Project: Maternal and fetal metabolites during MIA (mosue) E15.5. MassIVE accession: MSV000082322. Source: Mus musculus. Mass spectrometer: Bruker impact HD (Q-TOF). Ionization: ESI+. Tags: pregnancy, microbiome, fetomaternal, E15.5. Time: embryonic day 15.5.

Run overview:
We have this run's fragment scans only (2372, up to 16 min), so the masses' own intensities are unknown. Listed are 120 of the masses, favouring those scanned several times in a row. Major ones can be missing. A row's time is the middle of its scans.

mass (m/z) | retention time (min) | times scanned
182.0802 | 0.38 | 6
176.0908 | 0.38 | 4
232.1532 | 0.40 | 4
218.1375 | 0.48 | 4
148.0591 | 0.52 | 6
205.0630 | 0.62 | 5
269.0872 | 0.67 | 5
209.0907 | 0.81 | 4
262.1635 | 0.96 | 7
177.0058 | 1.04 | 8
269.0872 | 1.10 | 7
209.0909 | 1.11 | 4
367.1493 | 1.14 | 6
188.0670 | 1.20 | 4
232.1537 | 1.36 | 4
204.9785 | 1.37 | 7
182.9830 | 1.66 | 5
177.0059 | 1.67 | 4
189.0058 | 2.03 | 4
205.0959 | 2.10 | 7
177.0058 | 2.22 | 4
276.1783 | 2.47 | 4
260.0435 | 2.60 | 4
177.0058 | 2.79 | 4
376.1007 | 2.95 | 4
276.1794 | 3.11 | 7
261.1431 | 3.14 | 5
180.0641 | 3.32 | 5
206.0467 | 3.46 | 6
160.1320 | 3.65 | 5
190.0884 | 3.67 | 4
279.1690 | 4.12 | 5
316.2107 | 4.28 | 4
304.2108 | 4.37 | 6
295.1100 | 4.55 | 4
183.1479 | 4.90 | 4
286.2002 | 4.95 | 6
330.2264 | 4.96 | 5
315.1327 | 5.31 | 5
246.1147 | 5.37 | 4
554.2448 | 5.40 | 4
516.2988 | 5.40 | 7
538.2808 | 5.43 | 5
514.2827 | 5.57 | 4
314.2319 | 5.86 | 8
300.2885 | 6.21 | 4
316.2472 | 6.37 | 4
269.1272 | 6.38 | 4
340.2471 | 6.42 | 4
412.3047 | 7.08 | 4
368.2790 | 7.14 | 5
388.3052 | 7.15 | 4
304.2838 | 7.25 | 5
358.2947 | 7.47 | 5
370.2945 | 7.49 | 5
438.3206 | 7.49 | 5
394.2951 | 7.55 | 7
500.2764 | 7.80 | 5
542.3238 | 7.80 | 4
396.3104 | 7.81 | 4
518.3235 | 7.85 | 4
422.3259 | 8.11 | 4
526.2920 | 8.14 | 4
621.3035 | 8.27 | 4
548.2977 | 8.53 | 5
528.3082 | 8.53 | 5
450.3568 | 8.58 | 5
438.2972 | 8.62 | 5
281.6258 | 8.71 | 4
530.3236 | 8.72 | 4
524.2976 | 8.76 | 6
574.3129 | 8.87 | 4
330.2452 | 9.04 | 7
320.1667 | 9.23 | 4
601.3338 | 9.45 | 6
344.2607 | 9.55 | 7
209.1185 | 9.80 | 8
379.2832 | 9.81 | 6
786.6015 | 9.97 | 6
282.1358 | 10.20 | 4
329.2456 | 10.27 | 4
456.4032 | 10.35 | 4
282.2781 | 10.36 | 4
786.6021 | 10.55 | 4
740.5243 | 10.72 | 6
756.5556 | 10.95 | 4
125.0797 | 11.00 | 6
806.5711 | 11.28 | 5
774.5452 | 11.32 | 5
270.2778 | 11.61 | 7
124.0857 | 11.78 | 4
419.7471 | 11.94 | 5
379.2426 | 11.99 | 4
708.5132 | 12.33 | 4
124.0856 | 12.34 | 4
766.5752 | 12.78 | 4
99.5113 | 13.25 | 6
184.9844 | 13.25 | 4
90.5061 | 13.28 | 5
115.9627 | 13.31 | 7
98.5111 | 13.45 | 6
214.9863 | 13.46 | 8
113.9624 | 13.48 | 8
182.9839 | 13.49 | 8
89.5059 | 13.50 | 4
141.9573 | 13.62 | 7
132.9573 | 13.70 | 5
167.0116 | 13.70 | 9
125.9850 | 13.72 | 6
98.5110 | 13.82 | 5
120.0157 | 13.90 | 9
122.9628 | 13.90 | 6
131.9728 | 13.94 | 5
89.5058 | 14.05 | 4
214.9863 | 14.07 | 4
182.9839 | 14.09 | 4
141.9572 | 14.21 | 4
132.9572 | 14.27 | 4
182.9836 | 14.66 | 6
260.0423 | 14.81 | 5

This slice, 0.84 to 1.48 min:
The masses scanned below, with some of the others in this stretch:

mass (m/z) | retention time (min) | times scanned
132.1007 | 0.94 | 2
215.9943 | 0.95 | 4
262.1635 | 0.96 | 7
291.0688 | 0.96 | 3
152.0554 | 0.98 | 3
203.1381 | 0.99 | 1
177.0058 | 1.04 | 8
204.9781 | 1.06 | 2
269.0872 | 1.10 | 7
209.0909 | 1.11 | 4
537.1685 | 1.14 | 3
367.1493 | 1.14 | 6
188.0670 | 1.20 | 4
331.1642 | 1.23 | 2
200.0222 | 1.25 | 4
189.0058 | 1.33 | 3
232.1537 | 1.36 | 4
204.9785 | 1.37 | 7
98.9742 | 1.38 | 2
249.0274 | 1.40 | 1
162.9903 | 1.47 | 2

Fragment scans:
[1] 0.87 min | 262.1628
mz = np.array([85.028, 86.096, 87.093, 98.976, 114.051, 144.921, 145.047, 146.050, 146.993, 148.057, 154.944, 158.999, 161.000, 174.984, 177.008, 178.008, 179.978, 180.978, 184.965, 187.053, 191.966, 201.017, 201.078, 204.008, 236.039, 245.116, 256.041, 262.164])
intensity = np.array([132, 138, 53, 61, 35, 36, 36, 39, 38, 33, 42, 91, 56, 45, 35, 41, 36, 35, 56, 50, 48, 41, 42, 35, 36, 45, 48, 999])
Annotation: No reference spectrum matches. No confident formula. Low-mass fragments fit 86.096 C5H12N+, 85.028 C4H5O2+. Commonly read as 86.096 (leucine or isoleucine immonium), though other structures fit.

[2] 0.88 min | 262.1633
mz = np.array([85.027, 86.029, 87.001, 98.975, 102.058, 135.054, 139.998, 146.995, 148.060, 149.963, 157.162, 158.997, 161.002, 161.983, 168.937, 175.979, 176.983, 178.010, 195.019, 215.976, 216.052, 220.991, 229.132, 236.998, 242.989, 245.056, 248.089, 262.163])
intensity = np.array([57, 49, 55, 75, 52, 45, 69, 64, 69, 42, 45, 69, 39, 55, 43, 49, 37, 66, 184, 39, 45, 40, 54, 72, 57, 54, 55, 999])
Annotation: Ion formula probably C12H24NO5+. The call may need more than this one scan.

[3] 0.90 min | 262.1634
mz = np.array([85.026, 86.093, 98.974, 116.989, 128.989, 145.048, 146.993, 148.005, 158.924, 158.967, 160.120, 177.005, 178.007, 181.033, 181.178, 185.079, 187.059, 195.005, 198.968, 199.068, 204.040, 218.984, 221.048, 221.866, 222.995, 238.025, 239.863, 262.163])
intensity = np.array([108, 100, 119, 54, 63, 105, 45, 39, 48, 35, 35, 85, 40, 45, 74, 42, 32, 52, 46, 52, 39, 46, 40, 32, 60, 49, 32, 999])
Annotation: Ion formula probably C12H24NO5+. The call may need more than this one scan.

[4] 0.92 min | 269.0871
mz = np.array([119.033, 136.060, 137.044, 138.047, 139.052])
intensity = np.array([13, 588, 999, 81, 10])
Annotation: [M+H]+ of C10H12N4O5: Inosine, O=c1nc[nH]c2c1ncn2C1OC(CO)C(O)C1O. Confidence 0.91. Likely class: Purine nucleosides.
Ranked candidates for C10H12N4O5 [M+H]+:
  91% Inosine, O=c1nc[nH]c2c1ncn2C1OC(CO)C(O)C1O
  9% something else
Peak formulas, by exact mass:
  136.060 = C4H10NO4+ (C6H3N3O lost)
  137.044 = C5H5N4O+ (C5H8O4 lost)

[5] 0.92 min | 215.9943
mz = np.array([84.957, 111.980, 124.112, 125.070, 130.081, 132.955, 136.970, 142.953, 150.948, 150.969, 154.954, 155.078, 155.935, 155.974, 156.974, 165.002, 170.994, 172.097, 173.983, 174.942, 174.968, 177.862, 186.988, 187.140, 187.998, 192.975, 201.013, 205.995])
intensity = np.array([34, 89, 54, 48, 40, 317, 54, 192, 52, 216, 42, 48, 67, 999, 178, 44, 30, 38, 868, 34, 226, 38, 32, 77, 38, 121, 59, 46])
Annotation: Reads as inorganic or metal-containing ion. Confidence 0.80.

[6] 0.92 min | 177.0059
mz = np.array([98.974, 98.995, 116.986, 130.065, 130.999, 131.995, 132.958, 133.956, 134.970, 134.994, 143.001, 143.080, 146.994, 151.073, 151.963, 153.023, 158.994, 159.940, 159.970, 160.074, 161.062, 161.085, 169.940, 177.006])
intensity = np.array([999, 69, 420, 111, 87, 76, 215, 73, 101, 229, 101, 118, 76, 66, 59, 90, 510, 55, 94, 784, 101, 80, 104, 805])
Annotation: Reads as inorganic or metal-containing ion. A better scan would help confirm this. Confidence 0.74.

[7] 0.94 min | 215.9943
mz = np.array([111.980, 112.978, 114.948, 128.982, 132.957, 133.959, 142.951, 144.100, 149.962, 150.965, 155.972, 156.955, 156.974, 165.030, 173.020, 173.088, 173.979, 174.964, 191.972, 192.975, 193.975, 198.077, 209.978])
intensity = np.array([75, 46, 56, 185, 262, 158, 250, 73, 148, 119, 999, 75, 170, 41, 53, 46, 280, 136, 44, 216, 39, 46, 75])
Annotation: Reads as inorganic or metal-containing ion. Confidence 0.80.

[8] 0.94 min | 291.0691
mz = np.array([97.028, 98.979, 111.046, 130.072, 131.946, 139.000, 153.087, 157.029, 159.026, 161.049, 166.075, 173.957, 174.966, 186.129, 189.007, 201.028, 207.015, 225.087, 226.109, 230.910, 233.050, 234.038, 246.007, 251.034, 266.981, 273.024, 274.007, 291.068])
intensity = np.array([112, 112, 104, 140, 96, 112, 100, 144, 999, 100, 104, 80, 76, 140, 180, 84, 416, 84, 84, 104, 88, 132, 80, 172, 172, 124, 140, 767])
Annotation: Composition C10H12N4NaO5+; not identified further. Another ion of the same compound would help confirm this.

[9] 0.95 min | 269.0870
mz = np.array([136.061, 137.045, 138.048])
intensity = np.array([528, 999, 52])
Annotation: [M+H]+ of C10H12N4O5: Inosine, O=c1nc[nH]c2c1ncn2C1OC(CO)C(O)C1O. Confidence 0.91. Likely class: Purine nucleosides.
Ranked candidates for C10H12N4O5 [M+H]+:
  91% Inosine, O=c1nc[nH]c2c1ncn2C1OC(CO)C(O)C1O
  9% something else
Peak formulas, by exact mass:
  137.045 = C5H5N4O+ (C5H8O4 lost)

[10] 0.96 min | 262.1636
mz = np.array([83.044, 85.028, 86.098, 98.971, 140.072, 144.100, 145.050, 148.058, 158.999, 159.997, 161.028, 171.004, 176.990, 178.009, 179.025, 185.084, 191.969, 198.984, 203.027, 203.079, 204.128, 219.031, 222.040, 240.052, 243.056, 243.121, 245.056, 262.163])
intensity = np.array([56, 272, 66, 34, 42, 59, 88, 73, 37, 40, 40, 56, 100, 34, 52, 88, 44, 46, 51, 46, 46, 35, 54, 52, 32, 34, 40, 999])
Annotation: [M+H]+ of CAR 5:0;O, C12H23NO5 (rule-based lipid annotation).
Peak formulas, by exact mass:
  85.028 = C4H5O2+ (C8H19NO3 lost)
  144.100 = C7H14NO2+ (C5H10O3 lost)
  262.163 = C12H24NO5+ (precursor)

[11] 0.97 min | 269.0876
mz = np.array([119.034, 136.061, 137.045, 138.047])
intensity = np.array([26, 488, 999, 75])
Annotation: [M+H]+ of C10H12N4O5: Inosine, O=c1nc[nH]c2c1ncn2C1OC(CO)C(O)C1O. Confidence 0.91. Likely class: Purine nucleosides.
Ranked candidates for C10H12N4O5 [M+H]+:
  91% Inosine, O=c1nc[nH]c2c1ncn2C1OC(CO)C(O)C1O
  9% something else
Peak formulas, by exact mass:
  136.061 = C4H10NO4+ (C6H3N3O lost)
  137.045 = C5H5N4O+ (C5H8O4 lost)

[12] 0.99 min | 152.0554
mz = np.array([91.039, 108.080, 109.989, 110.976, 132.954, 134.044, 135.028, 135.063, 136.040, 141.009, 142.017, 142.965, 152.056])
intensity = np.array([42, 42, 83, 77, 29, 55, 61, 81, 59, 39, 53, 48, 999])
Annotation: Ion formula probably C5H6N5O+. A better scan would help confirm this.

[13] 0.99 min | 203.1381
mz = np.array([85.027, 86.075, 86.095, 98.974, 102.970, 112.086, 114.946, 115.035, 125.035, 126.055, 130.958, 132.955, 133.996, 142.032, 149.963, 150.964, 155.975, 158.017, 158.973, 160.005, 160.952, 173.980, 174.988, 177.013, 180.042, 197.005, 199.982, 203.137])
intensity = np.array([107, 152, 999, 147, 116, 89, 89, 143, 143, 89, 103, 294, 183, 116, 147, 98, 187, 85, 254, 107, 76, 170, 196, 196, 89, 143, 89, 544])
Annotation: Ion formula probably C9H19N2O3+. The call may need more than this one scan. Some main peaks are unassigned, so the spectrum may be mixed.

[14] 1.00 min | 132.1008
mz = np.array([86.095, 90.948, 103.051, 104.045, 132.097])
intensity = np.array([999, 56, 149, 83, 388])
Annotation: Likely formula C6H13NO2 ([M+H]+, ion C6H14NO2+). Confidence 0.96. Likely class: Carboxylic acids and derivatives.
Peak formulas, by exact mass:
  86.095 = C5H12N+ (CH2O2 lost)

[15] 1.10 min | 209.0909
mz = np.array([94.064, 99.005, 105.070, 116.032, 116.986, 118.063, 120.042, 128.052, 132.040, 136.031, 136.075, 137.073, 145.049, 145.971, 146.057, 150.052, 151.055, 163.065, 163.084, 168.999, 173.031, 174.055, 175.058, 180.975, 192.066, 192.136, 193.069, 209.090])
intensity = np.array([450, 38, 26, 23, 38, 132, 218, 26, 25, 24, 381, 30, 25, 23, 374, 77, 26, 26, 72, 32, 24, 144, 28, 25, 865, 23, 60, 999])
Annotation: [M+H]+, C10H12N2O3, Nc1ccccc1C(=O)CC(N)C(=O)O, Kynurenine [level 2]. (Organic oxygen compounds > Organooxygen compounds).
Peak formulas, by exact mass:
  94.064 = C6H8N+ (C4H5NO3 lost)
  116.032 = C4H6NO3+ (C6H7N lost)
  136.075 = C8H10NO+ (C2H3NO2 lost)
  174.055 = C10H8NO2+ (H2O + NH3 lost)
  192.066 = C10H10NO3+ (NH3 lost)
  209.090 = C10H13N2O3+ (precursor)

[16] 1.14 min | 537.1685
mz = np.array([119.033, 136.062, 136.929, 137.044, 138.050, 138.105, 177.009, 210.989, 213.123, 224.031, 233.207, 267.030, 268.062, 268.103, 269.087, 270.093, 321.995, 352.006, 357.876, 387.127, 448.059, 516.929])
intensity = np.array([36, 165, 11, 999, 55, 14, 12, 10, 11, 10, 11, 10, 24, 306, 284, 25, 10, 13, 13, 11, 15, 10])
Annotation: This mass peaks at the same time as that of scan 4, and together they fit one molecule, C10H12N4O5, as [M+H]+ there and [2M+H]+ here. That would make the ion C20H25N8O10+.

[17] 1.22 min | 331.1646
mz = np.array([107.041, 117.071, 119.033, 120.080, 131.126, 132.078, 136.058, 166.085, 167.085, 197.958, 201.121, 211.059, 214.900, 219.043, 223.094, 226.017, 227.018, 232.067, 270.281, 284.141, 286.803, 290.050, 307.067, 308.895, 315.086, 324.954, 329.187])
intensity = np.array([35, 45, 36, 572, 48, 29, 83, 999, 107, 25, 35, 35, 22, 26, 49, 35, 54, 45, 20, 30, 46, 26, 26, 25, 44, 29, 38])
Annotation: Composition C18H23N2O4+; not identified further. Confidence 1.00. Likely class: Carboxylic acids and derivatives.
Peak formulas, by exact mass:
  120.080 = C8H10N+
  136.058 = C4H10NO4+ (C14H13N lost)
  166.085 = C9H12NO2+ (C9H11NO2 lost)
  167.085 = C13H11+ (C5H12N2O4 lost)
  223.094 = C12H15O4+ (C6H8N2 lost)

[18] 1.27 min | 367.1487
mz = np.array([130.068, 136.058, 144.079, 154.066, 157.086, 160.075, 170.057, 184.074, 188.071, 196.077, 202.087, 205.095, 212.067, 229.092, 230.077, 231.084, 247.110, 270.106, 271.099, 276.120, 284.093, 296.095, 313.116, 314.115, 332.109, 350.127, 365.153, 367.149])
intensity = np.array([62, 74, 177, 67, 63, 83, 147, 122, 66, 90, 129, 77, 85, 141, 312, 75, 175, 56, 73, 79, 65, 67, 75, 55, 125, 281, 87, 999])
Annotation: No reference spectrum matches. No confident formula. Precursor loses H2O + NH3 to 332.109, 3 H2O to 313.116, C6H10O5 to 205.095.

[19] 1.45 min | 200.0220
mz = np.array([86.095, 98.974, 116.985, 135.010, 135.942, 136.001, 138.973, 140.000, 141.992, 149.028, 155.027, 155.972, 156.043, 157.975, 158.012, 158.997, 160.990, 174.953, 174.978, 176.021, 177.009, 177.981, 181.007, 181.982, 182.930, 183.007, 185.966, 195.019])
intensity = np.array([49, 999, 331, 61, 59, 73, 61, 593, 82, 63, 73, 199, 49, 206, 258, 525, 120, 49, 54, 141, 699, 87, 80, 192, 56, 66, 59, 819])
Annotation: Likely calcium adduct ion: CaC6H10NO4+. Confidence 0.96.

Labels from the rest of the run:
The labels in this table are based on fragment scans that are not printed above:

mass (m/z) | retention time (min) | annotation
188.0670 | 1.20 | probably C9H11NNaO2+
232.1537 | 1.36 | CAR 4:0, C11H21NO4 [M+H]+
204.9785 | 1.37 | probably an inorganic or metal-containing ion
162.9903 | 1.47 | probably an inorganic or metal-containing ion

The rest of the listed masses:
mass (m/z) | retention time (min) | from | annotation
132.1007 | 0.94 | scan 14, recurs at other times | probably C6H13NO2 [M+H]+ (perhaps background, or a peak's tail)
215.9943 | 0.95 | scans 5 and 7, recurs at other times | probably an inorganic or metal-containing ion (perhaps background, or a peak's tail)
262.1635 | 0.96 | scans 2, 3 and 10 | CAR 5:0;O, C12H23NO5 [M+H]+
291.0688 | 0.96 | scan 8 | probably C10H12N4NaO5+
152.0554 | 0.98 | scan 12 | tentatively C5H6N5O+
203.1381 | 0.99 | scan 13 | tentatively C9H19N2O3+ (the spectrum may be mixed)
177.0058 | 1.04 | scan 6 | probably an inorganic or metal-containing ion
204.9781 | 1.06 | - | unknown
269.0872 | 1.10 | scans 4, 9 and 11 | Inosine, C10H12N4O5 [M+H]+
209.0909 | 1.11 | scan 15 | putatively Kynurenine, C10H12N2O3 [M+H]+
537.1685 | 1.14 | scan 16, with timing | probably [2M+H]+ of the molecule that gives 269.0872 (Inosine)
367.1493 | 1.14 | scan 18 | unknown
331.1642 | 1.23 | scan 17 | C18H23N2O4+
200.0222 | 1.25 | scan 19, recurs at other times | probably a calcium adduct ion (perhaps background, or a peak's tail)
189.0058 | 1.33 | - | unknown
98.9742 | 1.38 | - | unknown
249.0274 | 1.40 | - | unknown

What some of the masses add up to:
- At 1.10 min, 2 masses probably come from one molecule, Inosine (C10H12N4O5): 269.0872 [M+H]+ and 537.1685 [2M+H]+.